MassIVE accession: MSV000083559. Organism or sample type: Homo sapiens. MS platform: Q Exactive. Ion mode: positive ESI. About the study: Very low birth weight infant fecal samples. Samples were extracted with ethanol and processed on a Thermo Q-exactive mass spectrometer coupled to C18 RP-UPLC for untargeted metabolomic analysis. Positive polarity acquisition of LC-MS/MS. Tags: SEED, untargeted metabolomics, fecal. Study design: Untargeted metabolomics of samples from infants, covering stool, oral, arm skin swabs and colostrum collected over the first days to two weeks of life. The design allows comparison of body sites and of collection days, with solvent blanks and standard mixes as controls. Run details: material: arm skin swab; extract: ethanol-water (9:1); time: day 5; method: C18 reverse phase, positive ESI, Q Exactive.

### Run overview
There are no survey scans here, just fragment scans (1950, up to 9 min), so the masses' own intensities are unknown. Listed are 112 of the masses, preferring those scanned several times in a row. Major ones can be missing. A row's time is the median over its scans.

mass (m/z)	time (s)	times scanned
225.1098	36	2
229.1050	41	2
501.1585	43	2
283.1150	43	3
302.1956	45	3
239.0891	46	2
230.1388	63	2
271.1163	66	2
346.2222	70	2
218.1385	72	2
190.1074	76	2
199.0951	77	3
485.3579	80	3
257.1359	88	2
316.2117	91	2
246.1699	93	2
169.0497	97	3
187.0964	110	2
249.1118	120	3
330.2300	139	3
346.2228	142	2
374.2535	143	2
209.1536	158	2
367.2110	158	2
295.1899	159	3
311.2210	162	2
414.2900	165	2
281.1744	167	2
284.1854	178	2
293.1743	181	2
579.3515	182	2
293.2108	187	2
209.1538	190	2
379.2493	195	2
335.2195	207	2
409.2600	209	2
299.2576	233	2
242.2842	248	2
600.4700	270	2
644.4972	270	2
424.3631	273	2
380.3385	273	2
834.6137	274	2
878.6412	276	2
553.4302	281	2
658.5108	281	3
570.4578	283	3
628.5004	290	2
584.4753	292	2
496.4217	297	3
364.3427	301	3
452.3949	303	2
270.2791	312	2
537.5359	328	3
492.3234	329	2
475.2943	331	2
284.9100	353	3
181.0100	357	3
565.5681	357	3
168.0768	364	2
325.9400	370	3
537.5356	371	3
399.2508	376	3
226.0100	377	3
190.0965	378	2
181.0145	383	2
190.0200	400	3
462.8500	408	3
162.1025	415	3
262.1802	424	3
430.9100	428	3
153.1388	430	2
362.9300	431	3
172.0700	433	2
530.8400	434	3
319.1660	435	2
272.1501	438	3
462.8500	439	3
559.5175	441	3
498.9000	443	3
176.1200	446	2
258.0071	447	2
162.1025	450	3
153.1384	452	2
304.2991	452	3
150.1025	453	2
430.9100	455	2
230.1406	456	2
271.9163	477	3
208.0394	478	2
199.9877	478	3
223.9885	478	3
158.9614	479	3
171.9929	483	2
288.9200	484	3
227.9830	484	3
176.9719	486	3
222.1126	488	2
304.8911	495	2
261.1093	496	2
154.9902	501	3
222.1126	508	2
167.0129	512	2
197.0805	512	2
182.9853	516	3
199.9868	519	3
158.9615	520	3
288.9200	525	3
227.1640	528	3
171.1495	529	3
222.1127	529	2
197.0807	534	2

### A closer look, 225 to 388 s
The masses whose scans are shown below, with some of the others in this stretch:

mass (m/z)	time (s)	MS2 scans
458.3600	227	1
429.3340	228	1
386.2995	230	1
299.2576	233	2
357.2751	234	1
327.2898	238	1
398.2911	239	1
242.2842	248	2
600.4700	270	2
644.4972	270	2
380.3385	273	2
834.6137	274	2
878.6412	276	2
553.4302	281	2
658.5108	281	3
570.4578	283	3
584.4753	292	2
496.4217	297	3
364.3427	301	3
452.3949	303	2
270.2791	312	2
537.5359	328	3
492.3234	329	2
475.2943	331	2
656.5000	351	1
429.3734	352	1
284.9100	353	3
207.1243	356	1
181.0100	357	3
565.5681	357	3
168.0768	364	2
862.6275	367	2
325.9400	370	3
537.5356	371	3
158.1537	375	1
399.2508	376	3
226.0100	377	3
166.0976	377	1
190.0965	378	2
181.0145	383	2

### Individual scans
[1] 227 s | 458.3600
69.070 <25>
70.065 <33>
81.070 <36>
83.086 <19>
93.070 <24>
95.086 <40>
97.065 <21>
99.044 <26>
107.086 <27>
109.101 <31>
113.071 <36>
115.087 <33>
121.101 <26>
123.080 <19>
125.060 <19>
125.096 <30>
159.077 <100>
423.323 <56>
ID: Neutral losses: H2O + NH3 to 423.323. Low-mass fragments fit 121.101 C9H13+, 115.087 C5H11N2O+, 113.071 C5H9N2O+, 109.101 C8H13+, 107.086 C8H11+, 95.086 C7H11+, 93.070 C7H9+, 83.086 C6H11+, 81.070 C6H9+, 70.065 C4H8N+, 69.070 C5H9+. Commonly read as 70.065 (proline immonium), though other structures fit. Tentative formulas, best first: C24H48N3O5+, score 0.08. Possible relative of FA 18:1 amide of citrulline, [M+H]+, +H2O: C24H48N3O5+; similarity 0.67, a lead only.

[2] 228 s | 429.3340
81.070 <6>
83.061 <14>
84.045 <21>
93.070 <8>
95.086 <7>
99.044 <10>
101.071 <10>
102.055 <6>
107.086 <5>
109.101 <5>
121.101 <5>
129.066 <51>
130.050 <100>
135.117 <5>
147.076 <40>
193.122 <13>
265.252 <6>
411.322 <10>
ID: Ion C23H45N2O5+, likely [M+H]+ of C23H44N2O5; structure open.
Peak formulas, by exact mass: 81.070 C6H9+; 83.061 C4H7N2+; 84.045 C4H6NO+; 93.070 C7H9+; 95.086 C7H11+; 99.044 C5H7O2+; 101.071 C4H9N2O+; 102.055 C4H8NO2+; 107.086 C8H11+; 109.101 C8H13+; 121.101 C9H13+; 129.066 C5H9N2O2+; 130.050 C5H8NO3+; 135.117 C10H15+; 147.076 C5H11N2O3+; 193.122 C12H17O2+; 265.252 C18H33O+ (C5H12N2O4 lost); 411.322 C23H43N2O4+ (H2O lost)

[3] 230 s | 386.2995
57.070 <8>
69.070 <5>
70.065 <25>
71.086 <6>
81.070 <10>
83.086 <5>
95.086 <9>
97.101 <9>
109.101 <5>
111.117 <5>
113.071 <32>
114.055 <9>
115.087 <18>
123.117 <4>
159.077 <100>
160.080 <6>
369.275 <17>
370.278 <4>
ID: Putatively Citrulline-C14:0 (C20H39N3O4, [M+H]+): CCCCCCCCCCCCCC(=O)NC(CCCNC(N)=O)C(=O)O Chain, branch and double-bond positions are not determined.
Peak formulas, by exact mass: 81.070 C6H9+; 83.086 C6H11+; 95.086 C7H11+; 97.101 C7H13+; 109.101 C8H13+; 111.117 C8H15+; 113.071 C5H9N2O+; 114.055 C5H8NO2+; 115.087 C5H11N2O+; 123.117 C9H15+; 159.077 C6H11N2O3+; 369.275 C20H37N2O4+ (NH3 lost)

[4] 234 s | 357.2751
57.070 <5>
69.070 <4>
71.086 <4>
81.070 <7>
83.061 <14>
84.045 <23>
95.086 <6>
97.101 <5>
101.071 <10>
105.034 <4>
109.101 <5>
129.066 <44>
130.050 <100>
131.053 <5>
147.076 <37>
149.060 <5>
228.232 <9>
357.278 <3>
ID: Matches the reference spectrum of Gln-C14:0. Formula C19H36N2O4, ion [M+H]+, structure CCCCCCCCCCCCCC(=O)NC(CCC(N)=O)C(=O)O. Chain, branch and double-bond positions are not determined.
Peak formulas, by exact mass: 81.070 C6H9+; 83.061 C4H7N2+; 84.045 C4H6NO+; 95.086 C7H11+; 97.101 C7H13+; 101.071 C4H9N2O+; 109.101 C8H13+; 129.066 C5H9N2O2+; 130.050 C5H8NO3+; 147.076 C5H11N2O3+; 149.060 C9H9O2+; 228.232 C14H30NO+ (C5H7NO3 lost); 357.278 precursor

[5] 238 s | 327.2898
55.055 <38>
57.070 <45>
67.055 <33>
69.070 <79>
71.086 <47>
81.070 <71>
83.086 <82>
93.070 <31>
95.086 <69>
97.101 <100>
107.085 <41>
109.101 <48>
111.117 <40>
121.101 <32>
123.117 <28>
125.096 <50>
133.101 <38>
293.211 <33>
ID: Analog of FA 18:2;O; mass difference +30.0470, +C2H6. (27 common, 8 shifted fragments) Likely C20H38O3, observed as [M+H]+. The link is tentative.
Peak formulas, by exact mass: 55.055 C4H7+; 57.070 C4H9+; 67.055 C5H7+; 69.070 C5H9+; 71.086 C5H11+; 81.070 C6H9+; 83.086 C6H11+; 93.070 C7H9+; 95.086 C7H11+; 97.101 C7H13+; 107.085 C8H11+; 109.101 C8H13+; 111.117 C8H15+; 121.101 C9H13+; 123.117 C9H15+; 125.096 C8H13O+; 133.101 C10H13+

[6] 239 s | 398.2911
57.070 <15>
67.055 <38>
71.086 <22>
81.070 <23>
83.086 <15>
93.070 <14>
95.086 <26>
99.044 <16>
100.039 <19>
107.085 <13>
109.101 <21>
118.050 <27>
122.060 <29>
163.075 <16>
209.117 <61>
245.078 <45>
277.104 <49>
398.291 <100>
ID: Composition C22H40NO5+; not identified further.
Peak formulas, by exact mass: 57.070 C4H9+; 67.055 C5H7+; 71.086 C5H11+; 81.070 C6H9+; 83.086 C6H11+; 93.070 C7H9+; 95.086 C7H11+; 99.044 C5H7O2+; 107.085 C8H11+; 109.101 C8H13+; 163.075 C10H11O2+; 209.117 C12H17O3+ (C10H23NO2 lost); 398.291 precursor

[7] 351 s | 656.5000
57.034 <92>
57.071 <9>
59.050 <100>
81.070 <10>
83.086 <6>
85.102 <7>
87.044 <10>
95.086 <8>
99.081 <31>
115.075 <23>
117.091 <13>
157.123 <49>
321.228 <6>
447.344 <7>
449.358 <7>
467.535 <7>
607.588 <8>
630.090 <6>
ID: Ion C33H70NO11+, likely [M+NH4]+ of C33H66O11; structure open. Class: Organooxygen compounds.
Peak formulas, by exact mass: 57.034 C3H5O+; 57.071 C4H9+; 59.050 C3H7O+; 81.070 C6H9+; 83.086 C6H11+; 85.102 C6H13+; 87.044 C4H7O2+; 95.086 C7H11+; 99.081 C6H11O+; 115.075 C6H11O2+; 117.091 C6H13O2+; 157.123 C9H17O2+; 321.228 C16H33O6+
Ranked candidates for C33H66O11 [M+NH4]+: 0.10 C=CCOCC(C)OCC(C)OCC(C)OCC(C)OCC(C)OCC(C)OCC(C)OCC(C)OCC(C)OCC(C)O (in silico); 0.08 C=CCOC(C)COC(C)COC(C)COC(C)COC(C)COC(C)COC(C)COC(C)COC(C)COC(C)CO (in silico); 0.03 CCC(C)(C)C(=O)OCC(C)OCC(C)OCC(C)OCC(C)OCC(C)OCC(C)OCC(C)OCC(C)OCC(C)O; 0.03 C=CCOCCCOCCCOCCCOCCCOCCCOCCCOCCCOCCCOCCCOCC(C)O; 0.76 other

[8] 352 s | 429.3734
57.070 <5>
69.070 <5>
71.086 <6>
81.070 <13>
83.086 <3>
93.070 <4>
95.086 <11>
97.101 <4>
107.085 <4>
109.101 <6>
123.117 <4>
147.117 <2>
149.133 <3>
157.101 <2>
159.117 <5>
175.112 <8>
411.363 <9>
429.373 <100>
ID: Ion C29H49O2+, likely [M+H]+ of C29H48O2; structure open.
Peak formulas, by exact mass: 57.070 C4H9+; 69.070 C5H9+; 71.086 C5H11+; 81.070 C6H9+; 83.086 C6H11+; 93.070 C7H9+; 95.086 C7H11+; 97.101 C7H13+; 107.085 C8H11+; 109.101 C8H13+; 123.117 C9H15+; 147.117 C11H15+; 149.133 C11H17+; 157.101 C12H13+; 159.117 C12H15+; 175.112 C12H15O+; 411.363 C29H47O+ (H2O lost); 429.373 precursor
Ranked candidates for C29H48O2 [M+H]+: 0.46 CCC(CCC(C)C1CCC2C3C(=O)C=C4CC(O)CCC4(C)C3CCC12C)C(C)C; 0.08 Stigmastane-3,6-dione, CCC(CCC(C)C1CCC2C3CC(=O)C4CC(=O)CCC4(C)C3CCC12C)C(C)C; 0.04 CCC(CCC(C)C1CCC2C3C(C=O)=C4CC(O)CCC4(C)C3CCC12C)C(C)C; 0.03 CCC(CCC(C)C1CCC2C3C(=O)C(=O)C4CCCCC4(C)C3CCC12C)C(C)C; 0.39 other

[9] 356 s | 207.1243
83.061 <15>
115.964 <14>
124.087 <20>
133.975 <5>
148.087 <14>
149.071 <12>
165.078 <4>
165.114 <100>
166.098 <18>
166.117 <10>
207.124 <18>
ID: Composition C10H15N4O+; not identified further.
Peak formulas, by exact mass: 83.061 C4H7N2+ (C6H8N2O lost); 124.087 C6H10N3+ (C4H5NO lost); 148.087 C8H10N3+ (C2H5NO lost); 149.071 C8H9N2O+ (C2H6N2 lost); 165.114 C8H13N4+ (C2H2O lost); 166.098 C8H12N3O+ (C2H3N lost); 207.124 precursor

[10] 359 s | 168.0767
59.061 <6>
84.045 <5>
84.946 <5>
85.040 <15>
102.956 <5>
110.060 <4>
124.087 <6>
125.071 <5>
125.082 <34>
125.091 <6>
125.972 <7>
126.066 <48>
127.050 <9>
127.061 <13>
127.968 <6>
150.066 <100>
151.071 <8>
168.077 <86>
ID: Ion C7H10N3O2+, likely [M+H]+ of C7H9N3O2; structure open.
Peak formulas, by exact mass: 59.061 C2H7N2+ (C5H3NO2 lost); 84.045 C4H6NO+ (C3H4N2O lost); 85.040 C3H5N2O+ (C4H5NO lost); 124.087 C6H10N3+ (CO2 lost); 125.071 C6H9N2O+ (HNCO lost); 126.066 C5H8N3O+ (C2H2O lost); 127.050 C5H7N2O2+ (C2H3N lost); 150.066 C7H8N3O+ (H2O lost); 168.077 precursor
Ranked candidates for C7H9N3O2 [M+H]+: 0.06 N-(6-methoxypyrimidin-4-yl)acetamide, COc1cc(NC(C)=O)ncn1; 0.04 CC(=O)c1c(N)nc(C)[nH]c1=O (in silico); 0.03 N-(2-methyl-6-oxo-1H-pyrimidin-4-yl)acetamide, CC(=O)Nc1cc(=O)[nH]c(C)n1 (in silico); 0.87 other

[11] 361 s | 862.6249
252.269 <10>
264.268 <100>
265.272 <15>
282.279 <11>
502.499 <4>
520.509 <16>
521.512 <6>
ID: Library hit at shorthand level: Hex2Cer 18:1;O2/16:0 | C46H87NO13 | [M+H]+.
Peak formulas, by exact mass: 252.269 C17H34N+; 264.268 C18H34N+; 282.279 C18H36NO+; 502.499 C34H64NO+; 520.509 C34H66NO2+

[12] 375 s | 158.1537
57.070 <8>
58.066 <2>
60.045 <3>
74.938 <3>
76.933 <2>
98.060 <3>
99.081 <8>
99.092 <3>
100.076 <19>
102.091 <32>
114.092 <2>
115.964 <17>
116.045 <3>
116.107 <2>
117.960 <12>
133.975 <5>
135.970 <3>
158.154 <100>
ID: Ion C9H20NO+, likely [M+H]+ of C9H19NO; structure open.
Peak formulas, by exact mass: 57.070 C4H9+ (C5H11NO lost); 58.066 C3H8N+ (C6H12O lost); 60.045 C2H6NO+ (C7H14 lost); 99.081 C6H11O+ (C3H9N lost); 100.076 C5H10NO+ (C4H10 lost); 102.091 C5H12NO+ (C4H8 lost); 114.092 C6H12NO+ (C3H8 lost); 116.107 C6H14NO+ (C3H6 lost); 158.154 precursor

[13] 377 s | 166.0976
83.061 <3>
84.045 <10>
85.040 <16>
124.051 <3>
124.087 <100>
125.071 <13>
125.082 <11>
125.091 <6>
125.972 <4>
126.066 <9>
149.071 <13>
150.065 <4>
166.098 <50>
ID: Composition C8H12N3O+; not identified further.
Peak formulas, by exact mass: 84.045 C4H6NO+ (C4H6N2 lost); 85.040 C3H5N2O+ (C5H7N lost); 124.087 C6H10N3+ (C2H2O lost); 125.071 C6H9N2O+ (C2H3N lost); 126.066 C5H8N3O+ (C3H4 lost); 149.071 C8H9N2O+ (NH3 lost); 166.098 precursor

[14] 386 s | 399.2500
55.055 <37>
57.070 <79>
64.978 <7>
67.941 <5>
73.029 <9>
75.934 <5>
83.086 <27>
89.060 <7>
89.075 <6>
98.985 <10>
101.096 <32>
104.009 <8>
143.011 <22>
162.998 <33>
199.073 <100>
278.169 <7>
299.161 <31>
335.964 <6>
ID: Composition C18H40O7P+; not identified further.
Peak formulas, by exact mass: 55.055 C4H7+; 57.070 C4H9+; 73.029 C3H5O2+; 83.086 C6H11+; 89.060 C4H9O2+; 98.985 H4O4P+; 101.096 C6H13O+; 143.011 C2H8O5P+; 199.073 C6H16O5P+; 299.161 C12H28O6P+ (C6H12O lost)

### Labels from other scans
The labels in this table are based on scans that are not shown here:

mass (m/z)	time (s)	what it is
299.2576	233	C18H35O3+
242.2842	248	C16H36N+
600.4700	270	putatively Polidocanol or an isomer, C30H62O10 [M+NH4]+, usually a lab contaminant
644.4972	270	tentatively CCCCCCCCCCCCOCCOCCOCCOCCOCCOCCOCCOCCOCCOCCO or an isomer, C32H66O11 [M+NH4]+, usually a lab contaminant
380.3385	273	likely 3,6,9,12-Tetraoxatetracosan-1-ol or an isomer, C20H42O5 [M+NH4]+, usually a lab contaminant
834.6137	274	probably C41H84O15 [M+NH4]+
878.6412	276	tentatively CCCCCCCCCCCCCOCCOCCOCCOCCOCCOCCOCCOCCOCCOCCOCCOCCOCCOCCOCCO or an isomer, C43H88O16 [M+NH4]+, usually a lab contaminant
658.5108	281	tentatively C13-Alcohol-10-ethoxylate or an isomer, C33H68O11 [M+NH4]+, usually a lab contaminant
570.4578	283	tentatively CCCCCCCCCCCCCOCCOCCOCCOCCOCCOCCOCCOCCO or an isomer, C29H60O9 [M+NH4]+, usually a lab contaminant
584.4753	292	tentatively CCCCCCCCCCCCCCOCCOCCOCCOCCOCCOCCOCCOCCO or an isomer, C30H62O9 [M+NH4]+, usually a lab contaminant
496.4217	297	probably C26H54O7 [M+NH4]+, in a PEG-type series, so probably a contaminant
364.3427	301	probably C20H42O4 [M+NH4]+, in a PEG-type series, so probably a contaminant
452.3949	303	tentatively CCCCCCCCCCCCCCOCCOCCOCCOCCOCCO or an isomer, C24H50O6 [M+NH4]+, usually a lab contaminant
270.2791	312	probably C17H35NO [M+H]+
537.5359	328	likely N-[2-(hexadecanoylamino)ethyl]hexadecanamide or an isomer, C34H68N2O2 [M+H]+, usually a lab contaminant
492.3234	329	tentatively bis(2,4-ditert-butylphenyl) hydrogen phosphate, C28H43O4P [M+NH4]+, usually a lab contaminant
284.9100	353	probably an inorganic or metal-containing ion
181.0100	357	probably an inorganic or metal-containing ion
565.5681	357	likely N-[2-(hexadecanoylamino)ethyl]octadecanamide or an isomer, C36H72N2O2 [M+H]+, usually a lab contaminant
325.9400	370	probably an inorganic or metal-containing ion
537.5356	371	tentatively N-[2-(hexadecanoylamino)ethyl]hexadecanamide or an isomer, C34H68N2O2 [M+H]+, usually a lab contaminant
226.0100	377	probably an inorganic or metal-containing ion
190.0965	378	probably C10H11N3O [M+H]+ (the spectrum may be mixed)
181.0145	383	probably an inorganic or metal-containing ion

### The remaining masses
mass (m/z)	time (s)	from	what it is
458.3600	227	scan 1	unassigned
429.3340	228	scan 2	probably C23H44N2O5 [M+H]+
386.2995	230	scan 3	putatively Citrulline-C14:0 or an isomer, C20H39N3O4 [M+H]+
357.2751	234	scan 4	putatively Gln-C14:0 or an isomer, C19H36N2O4 [M+H]+
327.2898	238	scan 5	probably C20H38O3 [M+H]+
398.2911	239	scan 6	C22H40NO5+
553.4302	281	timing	probably [M+H]+ of the molecule that gives 570.4578 (tentatively CCCCCCCCCCCCCOCCOCCOCCOCCOCCOCCOCCOCCO or an isomer), usually a lab contaminant
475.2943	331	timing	probably [M+H]+ of the molecule that gives 492.3234 (C28H43O4P), usually a lab contaminant
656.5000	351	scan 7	probably C33H66O11 [M+NH4]+
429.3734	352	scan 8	probably C29H48O2 [M+H]+
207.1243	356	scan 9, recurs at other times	C10H15N4O+ (perhaps background, or a peak's tail)
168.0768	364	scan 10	probably C7H9N3O2 [M+H]+
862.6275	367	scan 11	putatively Hex2Cer 18:1;O2/16:0, C46H87NO13 [M+H]+
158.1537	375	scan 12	probably C9H19NO [M+H]+
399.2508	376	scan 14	C18H40O7P+
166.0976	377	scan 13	C8H12N3O+

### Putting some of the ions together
- At 283 s, 2 masses probably come from one molecule, tentatively CCCCCCCCCCCCCOCCOCCOCCOCCOCCOCCOCCOCCO or an isomer (C29H60O9), usually a lab contaminant: 570.4578 [M+NH4]+ and 553.4302 [M+H]+.
- At 329 s, 2 masses probably come from one molecule, tentatively bis(2,4-ditert-butylphenyl) hydrogen phosphate (C28H43O4P), usually a lab contaminant: 492.3234 [M+NH4]+ and 475.2943 [M+H]+.